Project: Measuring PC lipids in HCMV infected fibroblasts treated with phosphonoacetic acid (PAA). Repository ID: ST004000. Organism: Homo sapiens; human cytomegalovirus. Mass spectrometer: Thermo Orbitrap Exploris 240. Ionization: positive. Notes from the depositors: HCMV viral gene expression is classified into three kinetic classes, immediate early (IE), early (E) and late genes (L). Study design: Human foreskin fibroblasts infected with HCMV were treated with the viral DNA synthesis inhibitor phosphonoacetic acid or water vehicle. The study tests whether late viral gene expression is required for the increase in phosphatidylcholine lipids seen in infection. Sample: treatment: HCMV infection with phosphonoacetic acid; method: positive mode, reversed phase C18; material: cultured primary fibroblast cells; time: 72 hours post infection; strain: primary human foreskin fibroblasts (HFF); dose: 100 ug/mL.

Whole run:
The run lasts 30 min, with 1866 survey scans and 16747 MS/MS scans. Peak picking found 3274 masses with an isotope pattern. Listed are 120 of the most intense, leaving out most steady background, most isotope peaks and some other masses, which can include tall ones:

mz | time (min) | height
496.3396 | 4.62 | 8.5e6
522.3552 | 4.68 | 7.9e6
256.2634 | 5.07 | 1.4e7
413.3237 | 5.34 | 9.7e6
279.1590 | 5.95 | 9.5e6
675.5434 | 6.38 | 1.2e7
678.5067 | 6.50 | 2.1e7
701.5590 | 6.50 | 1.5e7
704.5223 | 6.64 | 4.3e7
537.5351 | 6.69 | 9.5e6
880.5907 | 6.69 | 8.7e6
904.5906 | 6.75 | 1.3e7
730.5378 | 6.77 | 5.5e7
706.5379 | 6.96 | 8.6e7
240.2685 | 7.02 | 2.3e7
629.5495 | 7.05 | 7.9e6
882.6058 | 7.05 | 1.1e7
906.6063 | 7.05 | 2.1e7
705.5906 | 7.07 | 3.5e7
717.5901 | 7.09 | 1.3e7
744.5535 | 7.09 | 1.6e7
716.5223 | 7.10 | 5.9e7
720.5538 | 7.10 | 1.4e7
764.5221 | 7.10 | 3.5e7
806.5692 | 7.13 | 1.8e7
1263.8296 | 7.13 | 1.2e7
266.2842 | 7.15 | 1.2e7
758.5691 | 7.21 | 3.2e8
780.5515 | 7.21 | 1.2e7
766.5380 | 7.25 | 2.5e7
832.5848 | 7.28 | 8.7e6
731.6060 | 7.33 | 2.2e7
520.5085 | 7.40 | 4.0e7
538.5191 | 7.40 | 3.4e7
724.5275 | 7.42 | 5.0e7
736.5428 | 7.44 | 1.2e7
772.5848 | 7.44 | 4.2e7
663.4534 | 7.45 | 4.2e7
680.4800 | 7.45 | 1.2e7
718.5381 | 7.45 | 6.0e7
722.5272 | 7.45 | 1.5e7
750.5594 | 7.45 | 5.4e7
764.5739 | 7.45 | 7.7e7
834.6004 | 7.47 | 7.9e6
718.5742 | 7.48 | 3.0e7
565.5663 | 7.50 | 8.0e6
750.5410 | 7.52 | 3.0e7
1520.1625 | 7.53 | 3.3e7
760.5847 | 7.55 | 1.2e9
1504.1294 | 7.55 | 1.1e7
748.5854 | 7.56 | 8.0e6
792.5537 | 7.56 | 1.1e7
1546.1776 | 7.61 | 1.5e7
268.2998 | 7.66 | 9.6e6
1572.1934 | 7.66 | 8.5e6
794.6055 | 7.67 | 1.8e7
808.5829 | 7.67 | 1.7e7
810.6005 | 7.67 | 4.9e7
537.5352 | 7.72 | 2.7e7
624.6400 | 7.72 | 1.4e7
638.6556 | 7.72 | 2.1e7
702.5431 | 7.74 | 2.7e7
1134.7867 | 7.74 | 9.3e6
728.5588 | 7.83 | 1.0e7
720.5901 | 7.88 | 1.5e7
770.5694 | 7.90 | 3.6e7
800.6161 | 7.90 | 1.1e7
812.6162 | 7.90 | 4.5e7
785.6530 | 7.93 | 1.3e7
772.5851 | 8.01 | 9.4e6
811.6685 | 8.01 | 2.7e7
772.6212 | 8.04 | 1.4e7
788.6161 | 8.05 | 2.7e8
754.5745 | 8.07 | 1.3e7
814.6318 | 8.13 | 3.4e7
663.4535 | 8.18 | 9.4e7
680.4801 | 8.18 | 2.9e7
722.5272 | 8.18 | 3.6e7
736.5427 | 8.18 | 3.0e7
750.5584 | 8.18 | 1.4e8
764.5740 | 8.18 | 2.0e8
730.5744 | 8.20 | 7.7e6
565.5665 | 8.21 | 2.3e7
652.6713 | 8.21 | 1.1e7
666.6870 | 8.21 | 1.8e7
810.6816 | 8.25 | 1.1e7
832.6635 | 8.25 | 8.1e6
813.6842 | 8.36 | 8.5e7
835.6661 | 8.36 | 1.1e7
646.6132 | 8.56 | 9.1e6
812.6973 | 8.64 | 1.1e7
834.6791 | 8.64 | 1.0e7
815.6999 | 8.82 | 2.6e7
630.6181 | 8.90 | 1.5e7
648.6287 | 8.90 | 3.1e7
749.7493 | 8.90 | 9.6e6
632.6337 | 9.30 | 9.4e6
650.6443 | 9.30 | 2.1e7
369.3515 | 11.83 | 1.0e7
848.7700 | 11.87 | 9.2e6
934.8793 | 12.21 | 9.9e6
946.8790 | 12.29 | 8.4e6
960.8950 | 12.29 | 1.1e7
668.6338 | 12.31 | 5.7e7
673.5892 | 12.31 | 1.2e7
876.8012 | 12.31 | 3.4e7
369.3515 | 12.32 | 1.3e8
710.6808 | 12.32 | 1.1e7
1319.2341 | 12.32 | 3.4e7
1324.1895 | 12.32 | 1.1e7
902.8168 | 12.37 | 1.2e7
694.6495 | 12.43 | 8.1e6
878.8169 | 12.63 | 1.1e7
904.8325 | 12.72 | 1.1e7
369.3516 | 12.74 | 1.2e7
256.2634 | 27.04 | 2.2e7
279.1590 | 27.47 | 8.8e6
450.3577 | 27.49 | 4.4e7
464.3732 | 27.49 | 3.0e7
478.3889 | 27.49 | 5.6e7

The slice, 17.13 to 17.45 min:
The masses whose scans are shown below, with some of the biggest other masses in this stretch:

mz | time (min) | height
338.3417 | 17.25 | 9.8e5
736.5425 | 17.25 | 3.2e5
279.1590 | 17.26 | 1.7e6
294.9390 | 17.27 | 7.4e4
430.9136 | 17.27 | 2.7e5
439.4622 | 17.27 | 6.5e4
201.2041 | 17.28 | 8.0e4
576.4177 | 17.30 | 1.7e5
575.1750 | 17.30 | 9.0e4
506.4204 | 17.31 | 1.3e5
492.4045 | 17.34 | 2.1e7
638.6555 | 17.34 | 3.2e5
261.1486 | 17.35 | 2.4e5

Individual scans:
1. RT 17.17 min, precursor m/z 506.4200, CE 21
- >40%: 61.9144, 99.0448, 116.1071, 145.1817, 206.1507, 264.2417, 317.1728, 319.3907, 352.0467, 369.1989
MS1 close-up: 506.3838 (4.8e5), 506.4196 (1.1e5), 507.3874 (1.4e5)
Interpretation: Tentative composition C31H56NO4+. A better scan would help confirm this. Some main peaks are unassigned, so the spectrum may be mixed. The spectrum may be mixed.

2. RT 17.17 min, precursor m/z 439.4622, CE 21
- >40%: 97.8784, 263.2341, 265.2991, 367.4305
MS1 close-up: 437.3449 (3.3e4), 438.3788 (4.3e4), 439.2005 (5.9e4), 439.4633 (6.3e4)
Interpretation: Tentative composition C28H59N2O+. Some main peaks are unassigned, so the spectrum may be mixed.

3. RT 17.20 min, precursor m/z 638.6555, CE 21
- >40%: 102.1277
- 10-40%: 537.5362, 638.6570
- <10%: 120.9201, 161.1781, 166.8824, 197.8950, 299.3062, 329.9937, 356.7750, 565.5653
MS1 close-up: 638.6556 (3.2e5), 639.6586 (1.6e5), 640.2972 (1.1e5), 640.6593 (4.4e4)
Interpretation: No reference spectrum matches. Tentative formulas, best first: C40H84N3O2+, score 0.45.

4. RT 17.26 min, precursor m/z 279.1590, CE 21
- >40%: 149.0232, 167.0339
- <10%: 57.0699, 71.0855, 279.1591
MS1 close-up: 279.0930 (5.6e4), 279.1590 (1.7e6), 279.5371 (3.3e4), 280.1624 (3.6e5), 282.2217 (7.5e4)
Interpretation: [M+H]+ of C16H22O4; best candidate, uncertain: MEHP, CCCCC(CC)COC(=O)c1ccccc1C(=O)O. Class: Benzene and substituted derivatives.
Candidates for C16H22O4 [M+H]+, with the chance of each:
  0.67 MEHP, CCCCC(CC)COC(=O)c1ccccc1C(=O)O
  0.04 Octyl hydrogen phthalate, CCCCCCCCOC(=O)c1ccccc1C(=O)O
  0.29 not listed
Peak formulas, by exact mass:
  57.0699 C4H9+
  71.0855 C5H11+
  149.0232 C8H5O3+ (loss of C8H18O)
  167.0339 C8H7O4+ (loss of C8H16)
  279.1591 C16H23O4+ precursor

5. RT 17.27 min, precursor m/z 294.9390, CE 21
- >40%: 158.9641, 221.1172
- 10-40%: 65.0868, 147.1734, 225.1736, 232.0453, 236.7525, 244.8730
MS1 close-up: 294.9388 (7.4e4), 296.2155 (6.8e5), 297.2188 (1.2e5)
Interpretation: Likely salt cluster ion. A better scan would help confirm this.

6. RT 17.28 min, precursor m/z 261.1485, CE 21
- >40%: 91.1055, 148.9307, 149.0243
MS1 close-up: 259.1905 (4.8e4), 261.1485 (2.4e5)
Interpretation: Tentative composition C16H21O3+. A better scan would help confirm this.

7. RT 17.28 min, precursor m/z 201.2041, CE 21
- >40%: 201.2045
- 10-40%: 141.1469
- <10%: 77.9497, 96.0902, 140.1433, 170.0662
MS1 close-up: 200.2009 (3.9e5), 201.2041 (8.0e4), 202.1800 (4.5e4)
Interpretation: Composition C12H26NO+; not identified further. What was isolated is the M+1 isotope of that ion.

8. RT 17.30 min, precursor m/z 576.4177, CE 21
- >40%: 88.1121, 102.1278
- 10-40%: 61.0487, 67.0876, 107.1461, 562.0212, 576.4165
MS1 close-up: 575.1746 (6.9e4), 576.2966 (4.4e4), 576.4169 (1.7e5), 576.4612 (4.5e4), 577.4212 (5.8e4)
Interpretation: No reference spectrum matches. Tentative formulas, best first: C34H59NO4P+, score 0.22.

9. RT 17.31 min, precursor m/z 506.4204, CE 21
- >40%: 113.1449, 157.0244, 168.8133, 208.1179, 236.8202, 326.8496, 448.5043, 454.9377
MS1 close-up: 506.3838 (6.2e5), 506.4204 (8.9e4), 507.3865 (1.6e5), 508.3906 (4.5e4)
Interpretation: Tentative composition C31H56NO4+. A better scan would help confirm this. Some main peaks are unassigned, so the spectrum may be mixed. The spectrum may be mixed.

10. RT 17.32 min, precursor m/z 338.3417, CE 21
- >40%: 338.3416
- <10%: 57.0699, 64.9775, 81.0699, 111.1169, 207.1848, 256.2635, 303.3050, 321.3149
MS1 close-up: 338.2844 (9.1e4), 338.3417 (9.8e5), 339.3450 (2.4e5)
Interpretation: Ion C22H44NO+, likely [M+H]+ of C22H43NO; structure open.
Candidates for C22H43NO [M+H]+, with the chance of each:
  0.11 N-cyclohexylhexadecanamide, CCCCCCCCCCCCCCCC(=O)NC1CCCCC1
  0.89 not listed
Peak formulas, by exact mass:
  57.0699 C4H9+
  81.0699 C6H9+
  111.1169 C8H15+
  256.2635 C16H34NO+ (loss of C6H10)
  303.3050 C22H39+ (loss of H2O + NH3)
  321.3149 C22H41O+ (loss of NH3)
  338.3416 C22H44NO+ precursor

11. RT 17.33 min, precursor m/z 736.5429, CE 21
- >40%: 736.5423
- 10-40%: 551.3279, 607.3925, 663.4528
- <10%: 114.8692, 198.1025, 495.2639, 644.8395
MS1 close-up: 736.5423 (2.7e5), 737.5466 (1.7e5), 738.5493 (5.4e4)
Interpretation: Tentative composition C51H71NNaO+. A better scan would help confirm this.
Peak formulas, by exact mass:
  198.1025 C12H15NaO+•
  551.3279 C39H44NaO+ (loss of C12H27N)
  607.3925 C43H52NaO+ (loss of C8H19N)
  663.4528 C47H60NaO+ (loss of C4H11N)
  736.5423 C51H71NNaO+ precursor

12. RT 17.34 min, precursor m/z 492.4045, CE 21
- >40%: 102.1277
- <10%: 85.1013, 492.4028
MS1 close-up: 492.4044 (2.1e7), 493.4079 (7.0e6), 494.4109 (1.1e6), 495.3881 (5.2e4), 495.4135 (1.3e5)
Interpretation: Tentative composition C30H54NO4+. A better scan would help confirm this.
Peak formulas, by exact mass:
  85.1013 C6H13+
  492.4028 C30H54NO4+ precursor

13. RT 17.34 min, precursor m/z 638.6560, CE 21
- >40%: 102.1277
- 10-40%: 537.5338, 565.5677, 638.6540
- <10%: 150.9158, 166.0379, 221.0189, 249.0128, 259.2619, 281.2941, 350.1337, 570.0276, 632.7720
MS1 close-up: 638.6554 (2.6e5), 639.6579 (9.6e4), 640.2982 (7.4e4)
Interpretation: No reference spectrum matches. Tentative formulas, best first: C40H84N3O2+, score 0.46.

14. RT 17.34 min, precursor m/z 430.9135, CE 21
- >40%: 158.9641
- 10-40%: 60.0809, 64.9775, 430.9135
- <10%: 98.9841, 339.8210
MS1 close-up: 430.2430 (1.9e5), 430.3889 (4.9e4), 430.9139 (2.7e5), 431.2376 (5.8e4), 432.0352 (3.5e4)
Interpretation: Likely salt cluster ion. A better scan would help confirm this. The spectrum may be mixed.

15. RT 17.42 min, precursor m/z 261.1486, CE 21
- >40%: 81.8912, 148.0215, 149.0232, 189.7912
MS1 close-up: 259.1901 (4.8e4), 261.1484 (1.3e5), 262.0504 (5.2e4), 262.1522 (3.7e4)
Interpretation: Tentative composition C16H21O3+.

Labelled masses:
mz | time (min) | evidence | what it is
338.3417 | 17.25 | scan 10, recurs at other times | probably C22H43NO [M+H]+ (perhaps background, or a peak's tail)
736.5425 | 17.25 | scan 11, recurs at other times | tentatively C51H71NNaO+ (perhaps background, or a peak's tail)
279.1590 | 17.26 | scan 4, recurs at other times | tentatively MEHP, C16H22O4 [M+H]+, usually a lab contaminant (perhaps background, or a peak's tail)
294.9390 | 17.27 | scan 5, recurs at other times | probably a salt cluster ion (perhaps background, or a peak's tail)
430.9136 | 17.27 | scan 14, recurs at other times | probably a salt cluster ion (perhaps background, or a peak's tail)
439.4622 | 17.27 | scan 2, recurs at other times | tentatively C28H59N2O+ (the spectrum may be mixed) (perhaps background, or a peak's tail)
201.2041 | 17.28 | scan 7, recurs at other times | perhaps an isotope peak of C12H26NO+ (perhaps background, or a peak's tail)
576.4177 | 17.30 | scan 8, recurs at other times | not assigned (perhaps background, or a peak's tail)
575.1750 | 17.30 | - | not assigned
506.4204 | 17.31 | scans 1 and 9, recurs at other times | tentatively C31H56NO4+ (the spectrum may be mixed) (perhaps background, or a peak's tail)
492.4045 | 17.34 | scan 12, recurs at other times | tentatively C30H54NO4+ (perhaps background, or a peak's tail)
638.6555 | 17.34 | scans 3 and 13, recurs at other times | not assigned (perhaps background, or a peak's tail)
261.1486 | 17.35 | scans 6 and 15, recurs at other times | tentatively C16H21O3+ (perhaps background, or a peak's tail)